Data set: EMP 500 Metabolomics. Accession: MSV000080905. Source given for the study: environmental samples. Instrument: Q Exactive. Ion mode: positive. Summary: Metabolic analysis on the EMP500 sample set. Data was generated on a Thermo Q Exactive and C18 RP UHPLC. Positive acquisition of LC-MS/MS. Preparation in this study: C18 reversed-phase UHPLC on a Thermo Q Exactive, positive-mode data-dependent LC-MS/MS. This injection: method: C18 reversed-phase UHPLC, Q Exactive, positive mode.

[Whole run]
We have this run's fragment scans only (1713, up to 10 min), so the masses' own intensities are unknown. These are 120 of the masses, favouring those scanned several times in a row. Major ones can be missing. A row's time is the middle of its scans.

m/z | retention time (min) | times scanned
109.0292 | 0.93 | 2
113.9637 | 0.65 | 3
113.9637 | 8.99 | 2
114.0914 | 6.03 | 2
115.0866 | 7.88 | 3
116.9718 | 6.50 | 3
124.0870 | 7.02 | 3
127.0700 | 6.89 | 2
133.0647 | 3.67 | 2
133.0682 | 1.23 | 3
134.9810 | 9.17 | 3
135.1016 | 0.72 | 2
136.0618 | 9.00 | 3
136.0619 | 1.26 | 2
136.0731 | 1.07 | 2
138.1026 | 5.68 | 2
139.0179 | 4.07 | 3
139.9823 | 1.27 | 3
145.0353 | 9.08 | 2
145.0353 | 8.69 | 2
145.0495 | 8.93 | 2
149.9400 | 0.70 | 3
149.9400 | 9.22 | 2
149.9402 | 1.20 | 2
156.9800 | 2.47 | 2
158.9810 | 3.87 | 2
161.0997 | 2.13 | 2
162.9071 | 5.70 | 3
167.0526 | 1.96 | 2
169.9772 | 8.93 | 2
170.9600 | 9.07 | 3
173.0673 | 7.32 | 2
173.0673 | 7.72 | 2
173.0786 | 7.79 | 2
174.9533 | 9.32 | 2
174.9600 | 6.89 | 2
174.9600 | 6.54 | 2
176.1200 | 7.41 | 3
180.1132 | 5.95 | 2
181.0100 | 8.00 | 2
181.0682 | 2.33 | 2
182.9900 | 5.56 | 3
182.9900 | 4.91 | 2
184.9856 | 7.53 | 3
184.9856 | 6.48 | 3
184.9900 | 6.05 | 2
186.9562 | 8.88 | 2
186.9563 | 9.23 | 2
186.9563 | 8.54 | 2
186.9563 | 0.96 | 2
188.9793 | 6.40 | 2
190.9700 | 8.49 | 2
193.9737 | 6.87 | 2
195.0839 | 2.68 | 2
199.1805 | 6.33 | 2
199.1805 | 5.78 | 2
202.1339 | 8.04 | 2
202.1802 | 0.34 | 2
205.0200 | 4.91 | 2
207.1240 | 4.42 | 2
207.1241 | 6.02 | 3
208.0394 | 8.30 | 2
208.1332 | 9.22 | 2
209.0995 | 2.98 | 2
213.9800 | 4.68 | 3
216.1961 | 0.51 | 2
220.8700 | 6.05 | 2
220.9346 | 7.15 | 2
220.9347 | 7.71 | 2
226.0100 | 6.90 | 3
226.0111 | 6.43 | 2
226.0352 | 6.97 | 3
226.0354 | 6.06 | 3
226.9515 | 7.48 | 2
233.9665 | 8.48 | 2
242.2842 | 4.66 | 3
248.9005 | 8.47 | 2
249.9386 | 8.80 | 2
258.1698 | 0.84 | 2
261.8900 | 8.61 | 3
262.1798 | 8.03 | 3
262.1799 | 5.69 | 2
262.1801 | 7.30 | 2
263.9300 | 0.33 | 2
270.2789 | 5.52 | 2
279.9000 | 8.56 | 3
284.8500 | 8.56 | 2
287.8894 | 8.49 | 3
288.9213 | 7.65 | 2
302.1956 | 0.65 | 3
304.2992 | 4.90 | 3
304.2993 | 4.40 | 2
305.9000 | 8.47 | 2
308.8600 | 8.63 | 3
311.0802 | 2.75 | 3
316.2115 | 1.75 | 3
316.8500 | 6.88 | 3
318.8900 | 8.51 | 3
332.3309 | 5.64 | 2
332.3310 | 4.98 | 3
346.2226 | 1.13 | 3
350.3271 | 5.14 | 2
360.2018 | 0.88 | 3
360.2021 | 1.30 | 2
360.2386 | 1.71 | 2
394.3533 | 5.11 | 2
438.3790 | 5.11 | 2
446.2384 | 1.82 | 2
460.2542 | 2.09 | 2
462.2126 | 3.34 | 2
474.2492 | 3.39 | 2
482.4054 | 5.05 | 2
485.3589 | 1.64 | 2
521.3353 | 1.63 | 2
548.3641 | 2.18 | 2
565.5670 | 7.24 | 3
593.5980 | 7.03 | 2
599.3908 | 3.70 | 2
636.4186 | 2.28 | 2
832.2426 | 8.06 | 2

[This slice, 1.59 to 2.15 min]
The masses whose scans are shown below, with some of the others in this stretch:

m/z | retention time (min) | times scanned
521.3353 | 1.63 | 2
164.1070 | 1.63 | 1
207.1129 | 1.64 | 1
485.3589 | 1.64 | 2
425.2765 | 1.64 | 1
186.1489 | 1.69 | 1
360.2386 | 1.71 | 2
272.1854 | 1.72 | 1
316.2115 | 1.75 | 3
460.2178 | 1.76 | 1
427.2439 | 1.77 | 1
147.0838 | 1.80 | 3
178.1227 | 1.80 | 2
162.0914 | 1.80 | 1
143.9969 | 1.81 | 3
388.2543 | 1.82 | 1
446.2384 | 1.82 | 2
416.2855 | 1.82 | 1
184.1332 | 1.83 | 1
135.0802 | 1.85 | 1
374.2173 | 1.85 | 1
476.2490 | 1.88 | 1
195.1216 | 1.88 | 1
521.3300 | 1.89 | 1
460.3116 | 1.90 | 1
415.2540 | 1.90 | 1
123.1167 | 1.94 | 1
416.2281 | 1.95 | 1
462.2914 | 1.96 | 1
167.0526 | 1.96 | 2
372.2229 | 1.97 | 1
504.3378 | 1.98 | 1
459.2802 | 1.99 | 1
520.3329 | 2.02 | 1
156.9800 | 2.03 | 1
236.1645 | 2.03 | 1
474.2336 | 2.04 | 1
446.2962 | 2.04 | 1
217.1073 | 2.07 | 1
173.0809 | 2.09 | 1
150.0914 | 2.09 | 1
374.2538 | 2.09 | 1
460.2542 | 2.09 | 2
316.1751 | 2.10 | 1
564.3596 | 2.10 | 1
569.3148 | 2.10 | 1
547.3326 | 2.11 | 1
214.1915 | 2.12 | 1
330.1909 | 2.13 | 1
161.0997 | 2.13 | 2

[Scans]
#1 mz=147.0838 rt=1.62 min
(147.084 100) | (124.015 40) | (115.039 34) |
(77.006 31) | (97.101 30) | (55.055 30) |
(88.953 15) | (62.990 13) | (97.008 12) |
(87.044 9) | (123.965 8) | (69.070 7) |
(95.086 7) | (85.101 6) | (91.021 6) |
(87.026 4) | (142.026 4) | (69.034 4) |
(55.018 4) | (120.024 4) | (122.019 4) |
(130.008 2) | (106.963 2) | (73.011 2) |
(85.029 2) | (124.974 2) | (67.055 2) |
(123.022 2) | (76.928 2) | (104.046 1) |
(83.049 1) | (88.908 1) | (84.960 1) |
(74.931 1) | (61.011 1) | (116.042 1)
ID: Likely formula C7H14OS ([M+H]+, ion C7H15OS+). Estimated probability 0.80.
Assigned peaks:
- 55.018: C3H3O+
- 55.055: C4H7+ (loss of C3H8OS)
- 62.990: CH3OS+ (loss of C6H12)
- 67.055: C5H7+
- 69.034: C4H5O+
- 69.070: C5H9+ (loss of C2H6OS)
- 73.011: C3H5S+ (loss of C4H10O)
- 77.006: C2H5OS+ (loss of C5H10)
- 85.101: C6H13+ (loss of CH2OS)
- 87.026: C4H7S+ (loss of C3H8O)
- 91.021: C3H7OS+ (loss of C4H8)
- 95.086: C7H11+
- 97.101: C7H13+ (loss of H2OS)
- 147.084: C7H15OS+ precursor

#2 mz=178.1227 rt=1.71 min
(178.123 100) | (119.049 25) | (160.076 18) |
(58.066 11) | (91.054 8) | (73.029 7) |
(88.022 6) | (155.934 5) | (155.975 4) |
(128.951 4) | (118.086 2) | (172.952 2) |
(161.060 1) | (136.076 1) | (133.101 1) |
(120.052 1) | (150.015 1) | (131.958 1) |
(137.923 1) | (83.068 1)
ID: The ion is C11H16NO+. This scan alone may not settle the call.

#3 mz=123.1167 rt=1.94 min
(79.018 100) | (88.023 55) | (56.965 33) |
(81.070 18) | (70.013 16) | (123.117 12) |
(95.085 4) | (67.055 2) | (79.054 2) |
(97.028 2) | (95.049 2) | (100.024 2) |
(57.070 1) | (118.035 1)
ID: Tentative composition C9H15+. Much of the strong signal is not assigned to this ion.

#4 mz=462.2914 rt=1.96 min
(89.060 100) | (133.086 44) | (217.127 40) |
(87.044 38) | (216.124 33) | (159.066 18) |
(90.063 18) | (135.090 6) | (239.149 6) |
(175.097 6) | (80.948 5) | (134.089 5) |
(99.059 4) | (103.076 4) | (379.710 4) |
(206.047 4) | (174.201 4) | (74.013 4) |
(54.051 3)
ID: Tentative composition C19H44NO11+. Another ion of the same compound would help confirm this. Estimated probability 0.56.
Assigned peaks:
- 87.044: C4H7O2+
- 89.060: C4H9O2+
- 103.076: C5H11O2+
- 133.086: C6H13O3+
- 159.066: C7H11O4+
- 175.097: C8H15O4+
- 216.124: C10H18NO4+
- 239.149: C10H23O6+

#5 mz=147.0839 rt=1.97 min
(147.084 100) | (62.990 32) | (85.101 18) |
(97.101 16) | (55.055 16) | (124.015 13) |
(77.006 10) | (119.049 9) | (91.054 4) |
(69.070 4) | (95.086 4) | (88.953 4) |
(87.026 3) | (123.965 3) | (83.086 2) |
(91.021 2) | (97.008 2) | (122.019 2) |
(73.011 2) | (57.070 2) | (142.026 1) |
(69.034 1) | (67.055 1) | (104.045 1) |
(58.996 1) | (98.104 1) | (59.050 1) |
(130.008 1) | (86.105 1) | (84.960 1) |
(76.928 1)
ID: Likely formula C7H14OS ([M+H]+, ion C7H15OS+). Estimated probability 0.82.
Assigned peaks:
- 55.055: C4H7+ (loss of C3H8OS)
- 57.070: C4H9+ (loss of C3H6OS)
- 62.990: CH3OS+ (loss of C6H12)
- 69.070: C5H9+ (loss of C2H6OS)
- 73.011: C3H5S+ (loss of C4H10O)
- 77.006: C2H5OS+ (loss of C5H10)
- 83.086: C6H11+ (loss of CH4OS)
- 85.101: C6H13+ (loss of CH2OS)
- 87.026: C4H7S+ (loss of C3H8O)
- 91.021: C3H7OS+ (loss of C4H8)
- 95.086: C7H11+
- 97.101: C7H13+ (loss of H2OS)
- 147.084: C7H15OS+ precursor

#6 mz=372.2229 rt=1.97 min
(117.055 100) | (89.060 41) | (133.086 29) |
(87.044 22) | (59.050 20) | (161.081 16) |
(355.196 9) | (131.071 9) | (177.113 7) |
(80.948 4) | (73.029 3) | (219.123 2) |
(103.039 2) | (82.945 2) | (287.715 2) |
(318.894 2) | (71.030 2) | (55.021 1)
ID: [M+NH4]+ of C15H30O9, probably COC(=O)COCCOCCOCCOCCOCCOCCO. Estimated probability 0.72. Likely class: Carboxylic acids and derivatives.
Assigned peaks:
- 59.050: C3H7O+
- 87.044: C4H7O2+
- 89.060: C4H9O2+ from *CCOCCO
- 117.055: C5H9O3+
- 131.071: C6H11O3+
- 133.086: C6H13O3+ from *CCOCCOCCO
- 161.081: C7H13O4+
- 177.113: C8H17O4+ from *CCOCCOCCOCCO
- 355.196: C15H31O9+ (loss of NH3)
Structure candidates for C15H30O9 [M+NH4]+, most likely first:
- 0.72 COC(=O)COCCOCCOCCOCCOCCOCCO
- 0.05 O=C(O)CCOCCOCCOCCOCCOCCOCCO
- 0.23 something else

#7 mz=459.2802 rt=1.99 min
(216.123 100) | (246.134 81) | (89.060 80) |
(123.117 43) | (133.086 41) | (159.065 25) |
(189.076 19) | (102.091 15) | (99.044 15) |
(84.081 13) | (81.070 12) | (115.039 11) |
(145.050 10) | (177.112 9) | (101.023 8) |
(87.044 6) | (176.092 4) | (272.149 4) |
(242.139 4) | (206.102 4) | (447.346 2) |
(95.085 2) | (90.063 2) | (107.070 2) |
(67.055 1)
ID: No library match. Formula: undetermined. By mass alone: 133.086 C6H13O3+, 123.117 C9H15+, 115.039 C5H7O3+, 102.091 C5H12NO+, 101.023 C4H5O3+, 99.044 C5H7O2+, 89.060 C4H9O2+, 87.044 C4H7O2+, 84.081 C5H10N+, 81.070 C6H9+.

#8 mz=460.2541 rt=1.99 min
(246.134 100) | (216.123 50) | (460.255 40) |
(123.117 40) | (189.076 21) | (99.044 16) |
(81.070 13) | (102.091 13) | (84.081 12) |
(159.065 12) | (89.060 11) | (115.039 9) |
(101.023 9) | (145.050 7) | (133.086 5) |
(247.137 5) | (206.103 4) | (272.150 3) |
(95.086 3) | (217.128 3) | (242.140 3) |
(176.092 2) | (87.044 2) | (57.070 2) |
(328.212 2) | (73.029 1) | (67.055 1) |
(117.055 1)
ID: Likely formula C22H37NO9 ([M+H]+, ion C22H38NO9+). Estimated probability 0.86.
Assigned peaks:
- 81.070: C6H9+
- 84.081: C5H10N+
- 89.060: C4H9O2+
- 99.044: C5H7O2+
- 101.023: C4H5O3+
- 102.091: C5H12NO+
- 115.039: C5H7O3+
- 123.117: C9H15+
- 133.086: C6H13O3+
- 145.050: C6H9O4+
- 159.065: C7H11O4+
- 189.076: C8H13O5+
- 206.103: C8H16NO5+
- 216.123: C10H18NO4+
- 246.134: C11H20NO5+
- 460.255: C22H38NO9+ precursor
Structure candidates for C22H37NO9 [M+H]+, most likely first:
- 0.20 COC(=O)CCC(=O)OC1CC(C)(C)N(CCOC(=O)CCC(=O)OCCO)C(C)(C)C1 (in silico)
- 0.80 something else

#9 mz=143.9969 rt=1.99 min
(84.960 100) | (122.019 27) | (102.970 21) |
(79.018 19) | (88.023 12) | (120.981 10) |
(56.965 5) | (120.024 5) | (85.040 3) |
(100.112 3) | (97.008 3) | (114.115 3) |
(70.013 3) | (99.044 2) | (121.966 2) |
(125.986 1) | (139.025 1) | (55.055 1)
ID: Reads as inorganic or metal-containing ion. This scan alone may not settle the call. Estimated probability 0.78.

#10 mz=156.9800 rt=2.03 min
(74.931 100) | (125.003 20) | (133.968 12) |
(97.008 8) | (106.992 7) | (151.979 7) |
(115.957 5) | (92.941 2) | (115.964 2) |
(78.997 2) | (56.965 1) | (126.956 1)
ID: Reads as inorganic or metal-containing ion. Estimated probability 0.80.

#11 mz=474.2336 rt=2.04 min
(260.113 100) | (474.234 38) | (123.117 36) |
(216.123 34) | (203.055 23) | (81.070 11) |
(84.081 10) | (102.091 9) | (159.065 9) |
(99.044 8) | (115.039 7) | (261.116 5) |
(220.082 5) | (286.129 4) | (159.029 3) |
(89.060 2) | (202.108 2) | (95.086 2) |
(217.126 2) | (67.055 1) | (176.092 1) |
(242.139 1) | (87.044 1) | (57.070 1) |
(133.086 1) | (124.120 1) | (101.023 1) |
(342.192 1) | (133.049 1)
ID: Tentative composition C22H36NO10+. Estimated probability 0.70.
Assigned peaks:
- 81.070: C6H9+
- 84.081: C5H10N+
- 99.044: C5H7O2+
- 102.091: C5H12NO+
- 115.039: C5H7O3+
- 123.117: C9H15+
- 159.065: C7H11O4+
- 203.055: C8H11O6+
- 216.123: C10H18NO4+
- 220.082: C8H14NO6+
- 260.113: C11H18NO6+
- 286.129: C13H20NO6+
- 474.234: C22H36NO10+ precursor

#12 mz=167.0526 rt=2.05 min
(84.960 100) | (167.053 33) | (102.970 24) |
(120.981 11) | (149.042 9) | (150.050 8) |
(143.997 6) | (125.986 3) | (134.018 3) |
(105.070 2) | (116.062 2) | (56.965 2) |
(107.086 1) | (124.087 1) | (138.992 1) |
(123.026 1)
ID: The ion is C9H11OS+. This scan alone may not settle the call. Much of the strong signal is not assigned to this ion.

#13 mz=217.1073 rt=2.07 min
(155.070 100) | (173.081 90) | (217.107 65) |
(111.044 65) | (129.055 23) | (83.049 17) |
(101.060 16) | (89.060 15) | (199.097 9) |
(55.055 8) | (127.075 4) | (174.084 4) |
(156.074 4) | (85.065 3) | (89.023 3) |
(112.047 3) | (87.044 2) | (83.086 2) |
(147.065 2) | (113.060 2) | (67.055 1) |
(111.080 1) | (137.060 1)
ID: [M+H]+ of C10H16O5; best candidate, uncertain: Lactone G (AA-DEG), O=C1CCCCC(=O)OCCOCCO1. Estimated probability 0.63.
Assigned peaks:
- 55.055: C4H7+
- 83.049: C5H7O+
- 89.060: C4H9O2+
- 101.060: C5H9O2+
- 111.044: C6H7O2+
- 127.075: C7H11O2+ (loss of C3H6O3)
- 129.055: C6H9O3+ (loss of C4H8O2)
- 155.070: C8H11O3+ (loss of C2H6O2)
- 173.081: C8H13O4+ (loss of C2H4O)
- 199.097: C10H15O4+ (loss of H2O)
- 217.107: C10H17O5+ precursor
Structure candidates for C10H16O5 [M+H]+, most likely first:
- 0.63 Lactone G (AA-DEG), O=C1CCCCC(=O)OCCOCCO1
- 0.37 something else

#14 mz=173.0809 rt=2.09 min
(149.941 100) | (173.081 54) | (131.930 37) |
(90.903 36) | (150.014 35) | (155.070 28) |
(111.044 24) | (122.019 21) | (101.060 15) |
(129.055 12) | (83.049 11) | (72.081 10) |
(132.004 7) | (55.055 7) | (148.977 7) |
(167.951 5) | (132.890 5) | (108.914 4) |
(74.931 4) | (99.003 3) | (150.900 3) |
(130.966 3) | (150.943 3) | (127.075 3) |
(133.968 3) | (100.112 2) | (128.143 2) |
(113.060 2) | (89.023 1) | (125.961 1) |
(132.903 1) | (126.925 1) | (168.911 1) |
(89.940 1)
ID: The ion is C8H13O4+. Possibly formed in the source. Much of the strong signal is not assigned to this ion.

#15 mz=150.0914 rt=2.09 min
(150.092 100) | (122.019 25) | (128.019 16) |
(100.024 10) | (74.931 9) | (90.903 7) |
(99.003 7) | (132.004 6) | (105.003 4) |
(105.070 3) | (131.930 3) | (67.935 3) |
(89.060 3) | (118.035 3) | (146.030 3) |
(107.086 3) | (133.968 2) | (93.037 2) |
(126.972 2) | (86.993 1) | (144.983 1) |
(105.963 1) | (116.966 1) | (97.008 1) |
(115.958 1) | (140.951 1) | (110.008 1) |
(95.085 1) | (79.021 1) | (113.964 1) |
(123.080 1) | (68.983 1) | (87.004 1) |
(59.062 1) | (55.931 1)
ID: The ion is C9H12NO+. This scan alone may not settle the call.

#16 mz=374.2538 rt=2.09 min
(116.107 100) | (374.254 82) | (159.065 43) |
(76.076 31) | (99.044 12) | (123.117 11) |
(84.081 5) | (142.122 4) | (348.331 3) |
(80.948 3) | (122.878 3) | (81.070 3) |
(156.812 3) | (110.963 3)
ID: Tentative composition C19H36NO6+. Estimated probability 0.51.
Assigned peaks:
- 76.076: C3H10NO+
- 84.081: C5H10N+
- 99.044: C5H7O2+
- 116.107: C6H14NO+
- 123.117: C9H15+
- 159.065: C7H11O4+
- 374.254: C19H36NO6+ precursor

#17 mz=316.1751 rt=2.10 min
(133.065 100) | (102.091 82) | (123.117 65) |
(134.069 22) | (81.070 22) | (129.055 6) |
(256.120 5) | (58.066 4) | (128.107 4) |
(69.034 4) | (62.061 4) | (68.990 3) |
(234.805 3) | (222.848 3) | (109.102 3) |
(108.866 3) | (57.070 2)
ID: Likely formula C15H25NO6 ([M+H]+, ion C15H26NO6+). This scan alone may not settle the call. Estimated probability 0.73.
Assigned peaks:
- 58.066: C3H8N+
- 69.034: C4H5O+
- 81.070: C6H9+
- 102.091: C5H12NO+
- 123.117: C9H15+
- 128.107: C7H14NO+
- 129.055: C6H9O3+
- 133.065: C9H9O+

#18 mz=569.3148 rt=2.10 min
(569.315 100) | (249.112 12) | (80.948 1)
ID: [M+Na]+ of C24H50O13, probably dodecaethylene glycol, OCCOCCOCCOCCOCCOCCOCCOCCOCCOCCOCCOCCO. Estimated probability 0.78. Likely class: Organooxygen compounds. Another ion of the same compound would help confirm this.
Assigned peaks:
- 249.112: C14H17O4+
- 569.315: C24H50NaO13+ precursor

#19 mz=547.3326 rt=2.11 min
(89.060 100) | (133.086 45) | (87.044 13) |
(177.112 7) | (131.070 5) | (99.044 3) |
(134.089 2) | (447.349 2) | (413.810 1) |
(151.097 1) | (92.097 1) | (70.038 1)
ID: Elutes with scan 18, and together they fit one molecule, C24H50O13, as [M+Na]+ there and [M+H]+ here. [M+H]+ of C24H50O13, probably dodecaethylene glycol, OCCOCCOCCOCCOCCOCCOCCOCCOCCOCCOCCOCCO. Estimated probability 0.84. Likely class: Organooxygen compounds.
Assigned peaks:
- 87.044: C4H7O2+
- 89.060: C4H9O2+ from *CCOCCO
- 131.070: C6H11O3+
- 133.086: C6H13O3+ from *CCOCCOCCO
- 177.112: C8H17O4+ from *CCOCCOCCOCCO
Structure candidates for C24H50O13 [M+H]+, most likely first:
- 0.84 dodecaethylene glycol, OCCOCCOCCOCCOCCOCCOCCOCCOCCOCCOCCOCCO
- 0.16 something else

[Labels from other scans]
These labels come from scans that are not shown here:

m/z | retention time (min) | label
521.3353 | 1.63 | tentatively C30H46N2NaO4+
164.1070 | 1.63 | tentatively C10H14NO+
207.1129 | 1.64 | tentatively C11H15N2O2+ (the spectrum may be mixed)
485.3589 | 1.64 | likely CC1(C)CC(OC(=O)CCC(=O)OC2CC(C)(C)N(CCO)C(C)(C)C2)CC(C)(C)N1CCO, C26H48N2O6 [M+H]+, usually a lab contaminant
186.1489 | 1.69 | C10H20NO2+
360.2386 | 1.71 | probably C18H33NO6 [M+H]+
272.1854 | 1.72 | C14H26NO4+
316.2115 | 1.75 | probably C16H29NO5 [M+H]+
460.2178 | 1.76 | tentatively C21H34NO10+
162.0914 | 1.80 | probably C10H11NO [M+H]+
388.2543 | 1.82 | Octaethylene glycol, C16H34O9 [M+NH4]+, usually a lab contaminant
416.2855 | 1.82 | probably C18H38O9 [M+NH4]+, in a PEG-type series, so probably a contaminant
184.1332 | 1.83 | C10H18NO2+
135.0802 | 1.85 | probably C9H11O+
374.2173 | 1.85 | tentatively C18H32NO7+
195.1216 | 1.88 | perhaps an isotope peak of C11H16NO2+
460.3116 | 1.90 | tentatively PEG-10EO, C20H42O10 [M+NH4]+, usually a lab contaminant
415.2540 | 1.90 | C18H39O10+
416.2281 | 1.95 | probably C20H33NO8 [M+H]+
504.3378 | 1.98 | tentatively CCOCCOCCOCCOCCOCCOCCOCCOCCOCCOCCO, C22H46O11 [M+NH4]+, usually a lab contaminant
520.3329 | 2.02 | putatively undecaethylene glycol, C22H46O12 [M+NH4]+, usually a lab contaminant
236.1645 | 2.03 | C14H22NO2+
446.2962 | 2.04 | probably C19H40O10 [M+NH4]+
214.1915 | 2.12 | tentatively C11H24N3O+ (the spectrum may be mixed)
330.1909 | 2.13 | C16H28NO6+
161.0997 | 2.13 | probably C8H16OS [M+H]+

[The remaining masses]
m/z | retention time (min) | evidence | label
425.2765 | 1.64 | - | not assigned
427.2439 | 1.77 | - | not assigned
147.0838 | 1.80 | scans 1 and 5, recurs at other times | probably C7H14OS [M+H]+ (perhaps background, or a peak's tail)
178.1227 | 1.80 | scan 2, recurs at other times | probably C11H16NO+ (perhaps background, or a peak's tail)
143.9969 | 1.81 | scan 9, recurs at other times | probably an inorganic or metal-containing ion (perhaps background, or a peak's tail)
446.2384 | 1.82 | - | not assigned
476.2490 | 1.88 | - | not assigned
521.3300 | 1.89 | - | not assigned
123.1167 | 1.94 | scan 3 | tentatively C9H15+ (the spectrum may be mixed)
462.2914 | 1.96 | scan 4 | tentatively C19H44NO11+
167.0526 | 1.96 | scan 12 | probably C9H11OS+ (the spectrum may be mixed)
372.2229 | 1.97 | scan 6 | likely COC(=O)COCCOCCOCCOCCOCCOCCO, C15H30O9 [M+NH4]+, usually a lab contaminant
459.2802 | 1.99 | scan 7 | not assigned
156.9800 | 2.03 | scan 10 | probably an inorganic or metal-containing ion
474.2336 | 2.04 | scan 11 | tentatively C22H36NO10+
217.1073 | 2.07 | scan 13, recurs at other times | tentatively Lactone G (AA-DEG), C10H16O5 [M+H]+, usually a lab contaminant (perhaps background, or a peak's tail)
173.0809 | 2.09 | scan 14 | probably C8H13O4+ (the spectrum may be mixed)
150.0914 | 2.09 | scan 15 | probably C9H12NO+
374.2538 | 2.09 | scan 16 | tentatively C19H36NO6+
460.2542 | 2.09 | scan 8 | probably C22H37NO9 [M+H]+
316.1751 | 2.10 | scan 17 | probably C15H25NO6 [M+H]+
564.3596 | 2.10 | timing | probably [M+NH4]+ of the molecule that gives 547.3326 (likely dodecaethylene glycol), usually a lab contaminant
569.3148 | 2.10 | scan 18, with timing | probably [M+Na]+ of the molecule that gives 547.3326 (likely dodecaethylene glycol), usually a lab contaminant
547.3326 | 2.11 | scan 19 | likely dodecaethylene glycol, C24H50O13 [M+H]+, usually a lab contaminant

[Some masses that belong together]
- At 2.11 min, 3 masses probably come from one molecule, likely dodecaethylene glycol (C24H50O13), usually a lab contaminant: 547.3326 [M+H]+, 569.3148 [M+Na]+ and 564.3596 [M+NH4]+.